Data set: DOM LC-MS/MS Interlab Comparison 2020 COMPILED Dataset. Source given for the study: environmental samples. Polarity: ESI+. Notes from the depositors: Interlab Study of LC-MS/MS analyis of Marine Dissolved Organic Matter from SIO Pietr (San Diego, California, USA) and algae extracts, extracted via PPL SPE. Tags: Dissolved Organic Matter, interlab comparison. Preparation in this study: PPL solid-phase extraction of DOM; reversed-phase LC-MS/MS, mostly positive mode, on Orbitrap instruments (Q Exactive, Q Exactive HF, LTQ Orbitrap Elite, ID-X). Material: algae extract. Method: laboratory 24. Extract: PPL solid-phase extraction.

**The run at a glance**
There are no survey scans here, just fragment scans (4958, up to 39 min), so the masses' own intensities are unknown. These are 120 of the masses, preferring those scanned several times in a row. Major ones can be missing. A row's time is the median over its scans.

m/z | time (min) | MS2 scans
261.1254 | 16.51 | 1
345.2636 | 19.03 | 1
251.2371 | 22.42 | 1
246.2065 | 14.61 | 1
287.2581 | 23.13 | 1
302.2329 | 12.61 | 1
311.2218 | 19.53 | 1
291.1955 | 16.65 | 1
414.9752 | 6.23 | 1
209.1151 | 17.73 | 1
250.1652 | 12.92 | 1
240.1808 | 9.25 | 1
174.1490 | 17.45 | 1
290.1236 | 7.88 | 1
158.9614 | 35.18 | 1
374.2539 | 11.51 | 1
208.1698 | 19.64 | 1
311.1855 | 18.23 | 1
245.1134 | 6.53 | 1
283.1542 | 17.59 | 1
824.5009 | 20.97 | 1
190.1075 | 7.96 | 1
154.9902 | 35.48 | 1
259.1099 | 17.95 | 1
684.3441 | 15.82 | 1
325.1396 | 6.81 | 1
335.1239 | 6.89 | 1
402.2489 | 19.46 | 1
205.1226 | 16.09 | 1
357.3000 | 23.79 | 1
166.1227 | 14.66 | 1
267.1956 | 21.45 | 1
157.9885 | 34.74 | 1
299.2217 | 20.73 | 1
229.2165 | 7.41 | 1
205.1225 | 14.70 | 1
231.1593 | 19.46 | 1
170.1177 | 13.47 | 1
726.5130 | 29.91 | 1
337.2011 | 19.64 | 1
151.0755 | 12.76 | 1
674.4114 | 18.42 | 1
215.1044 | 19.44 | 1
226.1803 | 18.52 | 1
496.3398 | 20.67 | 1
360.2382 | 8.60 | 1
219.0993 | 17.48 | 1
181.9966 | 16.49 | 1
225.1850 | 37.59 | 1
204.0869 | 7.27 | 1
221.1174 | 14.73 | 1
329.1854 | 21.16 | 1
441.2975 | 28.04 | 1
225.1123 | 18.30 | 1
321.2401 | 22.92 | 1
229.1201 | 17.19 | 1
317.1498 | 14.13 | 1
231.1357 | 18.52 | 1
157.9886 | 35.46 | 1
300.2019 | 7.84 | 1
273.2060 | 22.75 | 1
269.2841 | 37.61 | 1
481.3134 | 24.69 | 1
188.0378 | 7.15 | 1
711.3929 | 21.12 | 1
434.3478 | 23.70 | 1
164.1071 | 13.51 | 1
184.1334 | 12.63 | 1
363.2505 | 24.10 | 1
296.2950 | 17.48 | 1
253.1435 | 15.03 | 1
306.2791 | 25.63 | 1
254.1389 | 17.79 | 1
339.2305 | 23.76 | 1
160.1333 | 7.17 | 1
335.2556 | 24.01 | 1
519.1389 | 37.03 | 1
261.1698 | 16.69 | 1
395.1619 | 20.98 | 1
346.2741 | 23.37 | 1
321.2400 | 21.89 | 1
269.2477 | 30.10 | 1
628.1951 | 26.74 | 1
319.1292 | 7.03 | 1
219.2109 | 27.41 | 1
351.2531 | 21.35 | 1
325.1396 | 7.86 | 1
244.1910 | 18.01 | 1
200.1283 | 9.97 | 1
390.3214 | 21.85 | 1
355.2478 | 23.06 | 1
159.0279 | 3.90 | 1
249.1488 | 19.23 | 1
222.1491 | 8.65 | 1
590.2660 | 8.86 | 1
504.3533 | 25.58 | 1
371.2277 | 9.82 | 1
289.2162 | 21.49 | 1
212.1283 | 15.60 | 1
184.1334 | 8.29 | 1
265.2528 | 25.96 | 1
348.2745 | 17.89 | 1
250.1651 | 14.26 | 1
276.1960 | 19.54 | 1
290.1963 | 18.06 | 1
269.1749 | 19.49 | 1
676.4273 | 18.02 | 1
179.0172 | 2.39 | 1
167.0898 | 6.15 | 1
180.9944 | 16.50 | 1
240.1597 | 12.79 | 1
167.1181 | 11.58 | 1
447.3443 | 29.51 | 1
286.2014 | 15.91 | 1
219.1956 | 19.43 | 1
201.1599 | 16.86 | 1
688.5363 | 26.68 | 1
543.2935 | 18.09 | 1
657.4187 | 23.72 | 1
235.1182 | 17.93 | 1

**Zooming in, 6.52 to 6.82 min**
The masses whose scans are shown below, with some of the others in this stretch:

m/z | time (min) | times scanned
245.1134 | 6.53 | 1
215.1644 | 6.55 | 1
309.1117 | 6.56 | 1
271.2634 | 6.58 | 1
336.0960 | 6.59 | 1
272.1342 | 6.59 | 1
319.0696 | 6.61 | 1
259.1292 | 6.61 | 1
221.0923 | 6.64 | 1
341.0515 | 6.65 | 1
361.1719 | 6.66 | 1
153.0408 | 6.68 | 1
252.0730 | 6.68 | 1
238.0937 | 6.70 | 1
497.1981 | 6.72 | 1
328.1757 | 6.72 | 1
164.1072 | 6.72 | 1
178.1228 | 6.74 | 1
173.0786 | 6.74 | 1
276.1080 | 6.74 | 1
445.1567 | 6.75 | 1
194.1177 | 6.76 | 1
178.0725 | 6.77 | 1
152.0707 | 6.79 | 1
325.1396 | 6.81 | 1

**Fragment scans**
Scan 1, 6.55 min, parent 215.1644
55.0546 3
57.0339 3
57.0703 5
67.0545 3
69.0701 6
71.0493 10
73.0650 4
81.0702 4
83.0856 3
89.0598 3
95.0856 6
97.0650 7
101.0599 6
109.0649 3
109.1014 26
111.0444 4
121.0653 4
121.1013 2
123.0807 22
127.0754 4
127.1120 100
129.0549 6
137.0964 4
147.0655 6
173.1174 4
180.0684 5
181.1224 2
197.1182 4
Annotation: C12H23O3+; most likely C12H22O3 as [M+H]+. No structure assigned. (p = 0.92).
Assigned peaks:
  57.0703 = C4H9+
  69.0701 = C5H9+
  71.0493 = C4H7O+
  73.0650 = C4H9O+
  81.0702 = C6H9+
  95.0856 = C7H11+
  97.0650 = C6H9O+
  101.0599 = C5H9O2+
  109.1014 = C8H13+
  127.1120 = C8H15O+ (loss of C4H8O2)
  129.0549 = C6H9O3+ (loss of C6H14)
  137.0964 = C9H13O+

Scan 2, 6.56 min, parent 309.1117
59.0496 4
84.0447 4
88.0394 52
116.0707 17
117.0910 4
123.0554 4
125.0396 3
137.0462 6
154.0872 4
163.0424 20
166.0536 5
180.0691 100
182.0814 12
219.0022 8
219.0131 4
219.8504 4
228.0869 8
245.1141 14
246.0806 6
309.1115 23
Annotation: C11H21N2O6S+; most likely C11H20N2O6S as [M+H]+. No structure assigned. (p = 0.97).
Assigned peaks:
  59.0496 = C3H7O+
  88.0394 = C3H6NO2+
  116.0707 = C5H10NO2+
  117.0910 = C6H13O2+
  123.0554 = C6H7N2O+
  154.0872 = C8H12NO2+
  163.0424 = C6H11O3S+
  166.0536 = C5H12NO3S+
  180.0691 = C6H14NO3S+
  182.0814 = C9H12NO3+
  228.0869 = C10H14NO5+
  245.1141 = C10H17N2O5+ (loss of CH4OS)
  246.0806 = C10H16NO4S+ (loss of CH5NO2)
  309.1115 = precursor

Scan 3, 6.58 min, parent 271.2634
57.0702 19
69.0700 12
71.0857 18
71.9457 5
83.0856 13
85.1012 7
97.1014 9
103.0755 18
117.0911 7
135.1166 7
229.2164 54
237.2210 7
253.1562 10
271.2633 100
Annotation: C17H35O2+; most likely C17H34O2 as [M+H]+. No structure assigned. (p = 0.95). Class: Fatty Acyls.
Assigned peaks:
  57.0702 = C4H9+
  69.0700 = C5H9+
  71.0857 = C5H11+
  83.0856 = C6H11+
  85.1012 = C6H13+
  97.1014 = C7H13+
  103.0755 = C5H11O2+
  117.0911 = C6H13O2+
  135.1166 = C10H15+
  229.2164 = C14H29O2+ (loss of C3H6)
  237.2210 = C16H29O+
  271.2633 = precursor
Candidates for C17H34O2 [M+H]+, with the chance of each:
  Isopropyl myristate, CCCCCCCCCCCCCC(=O)OC(C)C (0.19)
  Propyl tetradecanoate, CCCCCCCCCCCCCC(=O)OCCC (0.06)
  none of these (0.75)

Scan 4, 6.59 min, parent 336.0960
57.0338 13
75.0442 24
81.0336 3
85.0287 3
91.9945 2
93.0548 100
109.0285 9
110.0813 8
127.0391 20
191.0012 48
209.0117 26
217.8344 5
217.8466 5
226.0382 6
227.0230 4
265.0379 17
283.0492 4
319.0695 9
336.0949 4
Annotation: [M+NH4]+ of C9H18O10S; a weak lead is O=S(=O)(O)CC1OC(OCC(O)CO)C(O)C(O)C1O or something close to it. (p = 0.68). Class: Glycerolipids.
Assigned peaks:
  57.0338 = C3H5O+
  75.0442 = C3H7O2+
  93.0548 = C3H9O3+
  109.0285 = C6H5O2+
  127.0391 = C6H7O3+
  191.0012 = C6H7O5S+
  209.0117 = C6H9O6S+
  226.0382 = C6H12NO6S+
  227.0230 = C6H11O7S+
  265.0379 = C9H13O7S+
  283.0492 = C9H15O8S+ (loss of 2 H2O + NH3)
  319.0695 = C9H19O10S+ (loss of NH3)
  336.0949 = precursor

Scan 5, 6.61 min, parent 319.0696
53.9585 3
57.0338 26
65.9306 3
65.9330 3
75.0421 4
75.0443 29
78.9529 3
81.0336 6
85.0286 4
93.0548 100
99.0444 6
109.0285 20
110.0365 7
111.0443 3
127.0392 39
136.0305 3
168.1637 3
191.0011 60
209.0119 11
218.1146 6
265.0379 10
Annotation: Elutes with scan 4, and together they fit one molecule, C9H18O10S, as [M+NH4]+ there and [M+H]+ here. The ion is then C9H19O10S+.
Assigned peaks:
  57.0338 = C3H5O+
  75.0443 = C3H7O2+
  81.0336 = C5H5O+
  93.0548 = C3H9O3+
  99.0444 = C5H7O2+
  109.0285 = C6H5O2+
  127.0392 = C6H7O3+
  191.0011 = C6H7O5S+
  209.0119 = C6H9O6S+
  265.0379 = C9H13O7S+ (loss of 3 H2O)
Candidates for C9H18O10S [M+H]+, with the chance of each:
  O=S(=O)(O)CC1OC(OCC(O)CO)C(O)C(O)C1O (0.48)
  O=S(=O)(O)CC1OC(OC(CO)CO)C(O)C(O)C1O (0.12)
  none of these (0.40)

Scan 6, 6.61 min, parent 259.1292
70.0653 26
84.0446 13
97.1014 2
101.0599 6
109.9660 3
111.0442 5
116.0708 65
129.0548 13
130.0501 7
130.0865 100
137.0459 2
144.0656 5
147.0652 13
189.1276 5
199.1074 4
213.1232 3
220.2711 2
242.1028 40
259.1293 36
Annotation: C11H19N2O5+; most likely C11H18N2O5 as [M+H]+. No structure assigned. (p = 0.94). Class: Carboxylic acids and derivatives.
Assigned peaks:
  70.0653 = C4H8N+
  84.0446 = C4H6NO+
  101.0599 = C5H9O2+
  111.0442 = C6H7O2+
  116.0708 = C5H10NO2+
  129.0548 = C6H9O3+
  130.0501 = C5H8NO3+
  130.0865 = C6H12NO2+
  144.0656 = C6H10NO3+
  147.0652 = C6H11O4+
  242.1028 = C11H16NO5+ (loss of NH3)
  259.1293 = precursor
Candidates for C11H18N2O5 [M+H]+, with the chance of each:
  COC(=O)C1CCCN1C(=O)CCC(N)C(=O)O (in silico) (0.14)
  none of these (0.86)

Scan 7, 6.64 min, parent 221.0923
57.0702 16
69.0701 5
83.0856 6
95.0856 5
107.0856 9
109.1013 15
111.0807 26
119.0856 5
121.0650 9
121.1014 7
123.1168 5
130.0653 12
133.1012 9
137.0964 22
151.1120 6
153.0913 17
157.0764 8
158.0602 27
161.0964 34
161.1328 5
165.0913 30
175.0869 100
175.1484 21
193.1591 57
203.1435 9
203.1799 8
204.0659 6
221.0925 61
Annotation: C11H13N2O3+; most likely C11H12N2O3 as [M+H]+. No structure assigned. (p = 0.90).
Assigned peaks:
  57.0702 = C4H9+
  69.0701 = C5H9+
  95.0856 = C7H11+
  107.0856 = C8H11+
  109.1013 = C8H13+
  111.0807 = C7H11O+
  119.0856 = C9H11+
  121.0650 = C8H9O+
  130.0653 = C9H8N+ (loss of C2H5NO3)
  133.1012 = C10H13+ (loss of CN2O3)
  137.0964 = C9H13O+ (loss of C2N2O2)
  153.0913 = C9H13O2+ (loss of C2N2O)
  157.0764 = C10H9N2+ (loss of CH2O2 + H2O)
  158.0602 = C10H8NO+ (loss of CH5NO2)
  165.0913 = C10H13O2+ (loss of CN2O)
  175.0869 = C10H11N2O+ (loss of CH2O2)
  204.0659 = C11H10NO3+ (loss of NH3)
  221.0925 = precursor
Candidates for C11H12N2O3 [M+H]+, with the chance of each:
  Oxindolylalanine, NC(CC1C(=O)Nc2ccccc21)C(=O)O (0.47)
  none of these (0.53)

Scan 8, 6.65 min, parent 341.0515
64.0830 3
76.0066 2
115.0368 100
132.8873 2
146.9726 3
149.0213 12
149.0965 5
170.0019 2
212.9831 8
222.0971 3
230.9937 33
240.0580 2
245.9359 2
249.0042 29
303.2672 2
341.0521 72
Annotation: Comes out with scan 4, and the two masses fit one molecule, C9H18O10S, as [M+NH4]+ there and [M+Na]+ here. [M+Na]+ of C9H18O10S; a weak lead is O=S(=O)(O)CC1OC(OCC(O)CO)C(O)C(O)C1O or something close to it. (p = 0.70).
Assigned peaks:
  115.0368 = C3H8NaO3+
  249.0042 = C6H10NaO7S+ (loss of C3H8O3)
  341.0521 = precursor

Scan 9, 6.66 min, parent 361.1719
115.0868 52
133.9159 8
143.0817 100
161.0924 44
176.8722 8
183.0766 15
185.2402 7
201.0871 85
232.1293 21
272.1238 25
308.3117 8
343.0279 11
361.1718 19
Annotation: C14H25N4O7+; most likely C14H24N4O7 as [M+H]+. No structure assigned. (p = 0.98). Class: Carboxylic acids and derivatives.
Assigned peaks:
  115.0868 = C5H11N2O+
  143.0817 = C6H11N2O2+
  161.0924 = C6H13N2O3+
  183.0766 = C8H11N2O3+
  201.0871 = C8H13N2O4+
  232.1293 = C9H18N3O4+
  272.1238 = C11H18N3O5+ (loss of C3H7NO2)
  361.1718 = precursor
Candidates for C14H24N4O7 [M+H]+, with the chance of each:
  CC(NC(=O)C(C)NC(=O)C(C)NC(=O)CCC(N)C(=O)O)C(=O)O (in silico) (0.15)
  none of these (0.85)

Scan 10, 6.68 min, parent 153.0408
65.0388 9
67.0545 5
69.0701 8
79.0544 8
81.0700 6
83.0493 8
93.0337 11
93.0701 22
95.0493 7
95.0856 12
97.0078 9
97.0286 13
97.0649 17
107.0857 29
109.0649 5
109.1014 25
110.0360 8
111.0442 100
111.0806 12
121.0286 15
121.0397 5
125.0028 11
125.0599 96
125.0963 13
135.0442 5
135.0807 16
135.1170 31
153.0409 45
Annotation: C5H5N4O2+; most likely C5H4N4O2 as [M+H]+. No structure assigned.

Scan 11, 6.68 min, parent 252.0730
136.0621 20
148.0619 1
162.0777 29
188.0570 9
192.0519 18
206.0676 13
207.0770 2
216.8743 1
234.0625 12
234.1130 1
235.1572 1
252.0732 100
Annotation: Likely 2-(9H-purin-6-ylamino)butanedioic acid, O=C(O)CC(Nc1ncnc2[nH]cnc12)C(=O)O (C9H9N5O4, [M+H]+). (p = 0.70).
Assigned peaks:
  136.0621 = C5H6N5+ protonated adenine
  162.0777 = C7H8N5+ (loss of C2H2O4)
  188.0570 = C8H6N5O+ (loss of CH2O2 + H2O)
  192.0519 = C7H6N5O2+ from *C(Nc1ncnc2[nH]cnc12)C(=O)O
  206.0676 = C8H8N5O2+ (loss of CH2O2)
  234.0625 = C9H8N5O3+ (loss of H2O)
  252.0732 = precursor
Candidates for C9H9N5O4 [M+H]+, with the chance of each:
  2-(9H-purin-6-ylamino)butanedioic acid, O=C(O)CC(Nc1ncnc2[nH]cnc12)C(=O)O (0.70)
  none of these (0.30)

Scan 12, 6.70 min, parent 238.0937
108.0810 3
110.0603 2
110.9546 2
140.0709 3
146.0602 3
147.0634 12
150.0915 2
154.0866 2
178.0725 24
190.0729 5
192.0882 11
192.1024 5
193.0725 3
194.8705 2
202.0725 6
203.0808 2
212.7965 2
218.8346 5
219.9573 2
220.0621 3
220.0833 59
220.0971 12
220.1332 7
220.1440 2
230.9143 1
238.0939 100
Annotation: C9H12N5O3+; most likely C9H11N5O3 as [M+H]+. No structure assigned. (p = 0.94).
Assigned peaks:
  108.0810 = C7H10N+
  140.0709 = C7H10NO2+ (loss of C2H2N4O)
  178.0725 = C7H8N5O+ (loss of C2H4O2)
  190.0729 = C8H8N5O+ (loss of CH4O2)
  192.0882 = C8H10N5O+ (loss of CH2O2)
  193.0725 = C8H9N4O2+ (loss of CH3NO)
  202.0725 = C9H8N5O+ (loss of 2 H2O)
  220.0833 = C9H10N5O2+ (loss of H2O)
  238.0939 = precursor
Candidates for C9H11N5O3 [M+H]+, with the chance of each:
  Biopterin, CC(O)C(O)c1cnc2[nH]c(=N)nc(O)c2n1 (0.34)
  none of these (0.66)

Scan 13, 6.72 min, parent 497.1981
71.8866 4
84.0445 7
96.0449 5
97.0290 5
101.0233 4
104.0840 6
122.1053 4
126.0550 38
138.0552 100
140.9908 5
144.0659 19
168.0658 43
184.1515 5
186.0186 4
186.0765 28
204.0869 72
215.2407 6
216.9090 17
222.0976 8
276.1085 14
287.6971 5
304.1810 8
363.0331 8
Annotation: Level 2: (NAG)(NAM)-None | C19H32N2O13 | [M+H]+ | CC(=O)NC1C(OC2C(CO)OC(O)C(NC(C)=O)C2OC(C)C(=O)O)OC(CO)C(O)C1O.
Assigned peaks:
  84.0445 = C4H6NO+
  126.0550 = C6H8NO2+
  138.0552 = C7H8NO2+
  144.0659 = C6H10NO3+
  168.0658 = C8H10NO3+
  186.0765 = C8H12NO4+
  204.0869 = C8H14NO5+ HexNAc oxonium
  276.1085 = C11H18NO7+ from *C1C(CO)OC(O)C(NC(C)=O)C1OC(C)C(=O)O

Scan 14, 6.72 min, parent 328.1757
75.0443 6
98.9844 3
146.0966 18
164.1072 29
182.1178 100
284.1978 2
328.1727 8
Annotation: Composition C16H26NO6+; not identified further. (p = 0.97).
Assigned peaks:
  75.0443 = C3H7O2+
  146.0966 = C10H12N+
  164.1072 = C10H14NO+
  182.1178 = C10H16NO2+
  328.1727 = precursor

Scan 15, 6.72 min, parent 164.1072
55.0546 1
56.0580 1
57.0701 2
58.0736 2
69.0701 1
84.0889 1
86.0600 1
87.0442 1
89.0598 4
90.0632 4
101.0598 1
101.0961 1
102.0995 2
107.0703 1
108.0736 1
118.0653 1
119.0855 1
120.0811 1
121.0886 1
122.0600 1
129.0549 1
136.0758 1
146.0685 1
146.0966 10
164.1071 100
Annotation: C10H14NO+; most likely C10H13NO as [M+H]+. No structure assigned.

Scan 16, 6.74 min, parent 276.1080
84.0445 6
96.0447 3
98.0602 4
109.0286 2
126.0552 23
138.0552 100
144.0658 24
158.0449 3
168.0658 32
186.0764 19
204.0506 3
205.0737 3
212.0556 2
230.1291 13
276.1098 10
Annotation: Likely N-Acetylmuramic Acid, CC(=O)NC1C(O)OC(CO)C(O)C1OC(C)C(=O)O (C11H19NO8, [M+H-H2O]+). (p = 0.76).
Assigned peaks:
  84.0445 = C4H6NO+
  98.0602 = C5H8NO+
  126.0552 = C6H8NO2+
  138.0552 = C7H8NO2+
  144.0658 = C6H10NO3+
  168.0658 = C8H10NO3+
  186.0764 = C8H12NO4+ (loss of C3H6O3)
  276.1098 = precursor
Candidates, with the chance of each:
  N-Acetylmuramic Acid, CC(=O)NC1C(O)OC(CO)C(O)C1OC(C)C(=O)O as [M+H-H2O]+ (0.76)
  CC(O)=NC1C2OCC(O2)C(O)C1OC(C)C(=O)O as [M+H]+ (0.13)
  none of these (0.11)

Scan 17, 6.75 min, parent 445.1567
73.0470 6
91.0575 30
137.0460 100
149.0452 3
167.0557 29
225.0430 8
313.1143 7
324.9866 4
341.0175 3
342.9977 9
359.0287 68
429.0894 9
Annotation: Likely siloxane background ion. (p = 0.95)

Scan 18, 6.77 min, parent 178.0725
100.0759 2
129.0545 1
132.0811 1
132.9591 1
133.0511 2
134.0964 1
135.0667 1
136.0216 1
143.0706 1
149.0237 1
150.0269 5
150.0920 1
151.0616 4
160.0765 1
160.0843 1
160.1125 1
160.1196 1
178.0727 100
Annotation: Ion formula probably C7H8N5O+. This spectrum alone may not be enough to confirm it.

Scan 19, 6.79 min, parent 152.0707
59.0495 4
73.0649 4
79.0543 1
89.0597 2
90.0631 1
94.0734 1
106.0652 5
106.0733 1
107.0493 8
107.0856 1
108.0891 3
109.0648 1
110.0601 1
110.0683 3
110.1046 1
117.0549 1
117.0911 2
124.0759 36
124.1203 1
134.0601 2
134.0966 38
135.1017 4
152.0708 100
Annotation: Composition C8H10NO2+; not identified further. (p = 1.00).
Assigned peaks:
  59.0495 = C3H7O+ (loss of C5H3NO)
  106.0652 = C7H8N+ (loss of CH2O2)
  107.0493 = C7H7O+ (loss of CH3NO)
  124.0759 = C7H10NO+ (loss of CO)
  134.0601 = C8H8NO+ (loss of H2O)
  152.0708 = precursor
Candidates for C8H9NO2 [M+H]+, with the chance of each:
  Acetaminophen, CC(=O)Nc1ccc(O)cc1 (0.12)
  none of these (0.88)

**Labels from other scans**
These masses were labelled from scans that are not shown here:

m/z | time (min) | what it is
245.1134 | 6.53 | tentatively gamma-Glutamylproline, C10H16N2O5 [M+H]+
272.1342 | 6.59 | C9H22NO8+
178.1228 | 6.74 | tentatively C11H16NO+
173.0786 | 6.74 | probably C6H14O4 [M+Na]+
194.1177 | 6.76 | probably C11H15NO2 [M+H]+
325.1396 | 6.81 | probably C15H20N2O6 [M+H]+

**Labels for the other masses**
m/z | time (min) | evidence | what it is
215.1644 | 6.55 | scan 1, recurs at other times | probably C12H22O3 [M+H]+ (perhaps background, or a peak's tail)
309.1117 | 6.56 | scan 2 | probably C11H20N2O6S [M+H]+
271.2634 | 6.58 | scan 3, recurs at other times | probably C17H34O2 [M+H]+ (perhaps background, or a peak's tail)
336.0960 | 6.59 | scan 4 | tentatively O=S(=O)(O)CC1OC(OCC(O)CO)C(O)C(O)C1O or an isomer, C9H18O10S [M+NH4]+
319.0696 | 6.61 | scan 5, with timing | probably [M+H]+ of the molecule that gives 336.0960 (tentatively O=S(=O)(O)CC1OC(OCC(O)CO)C(O)C(O)C1O or an isomer)
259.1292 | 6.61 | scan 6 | probably C11H18N2O5 [M+H]+
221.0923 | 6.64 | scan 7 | probably C11H12N2O3 [M+H]+
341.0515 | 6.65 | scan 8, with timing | probably [M+Na]+ of the molecule that gives 336.0960 (tentatively O=S(=O)(O)CC1OC(OCC(O)CO)C(O)C(O)C1O or an isomer)
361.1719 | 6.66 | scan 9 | probably C14H24N4O7 [M+H]+
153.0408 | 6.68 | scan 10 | probably C5H4N4O2 [M+H]+
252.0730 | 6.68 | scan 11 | likely 2-(9H-purin-6-ylamino)butanedioic acid, C9H9N5O4 [M+H]+
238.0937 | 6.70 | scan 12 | probably C9H11N5O3 [M+H]+
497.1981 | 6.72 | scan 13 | putatively (NAG)(NAM)-None, C19H32N2O13 [M+H]+
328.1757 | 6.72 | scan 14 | C16H26NO6+
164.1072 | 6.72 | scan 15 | probably C10H13NO [M+H]+
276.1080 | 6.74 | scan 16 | likely N-Acetylmuramic Acid, C11H19NO8 [M+H-H2O]+
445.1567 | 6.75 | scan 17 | probably a siloxane background ion
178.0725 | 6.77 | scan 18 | tentatively C7H8N5O+
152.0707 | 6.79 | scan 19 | C8H10NO2+

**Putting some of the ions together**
- At 6.59 min, 3 masses probably come from one molecule, tentatively O=S(=O)(O)CC1OC(OCC(O)CO)C(O)C(O)C1O or an isomer (C9H18O10S): 336.0960 [M+NH4]+, 319.0696 [M+H]+ and 341.0515 [M+Na]+.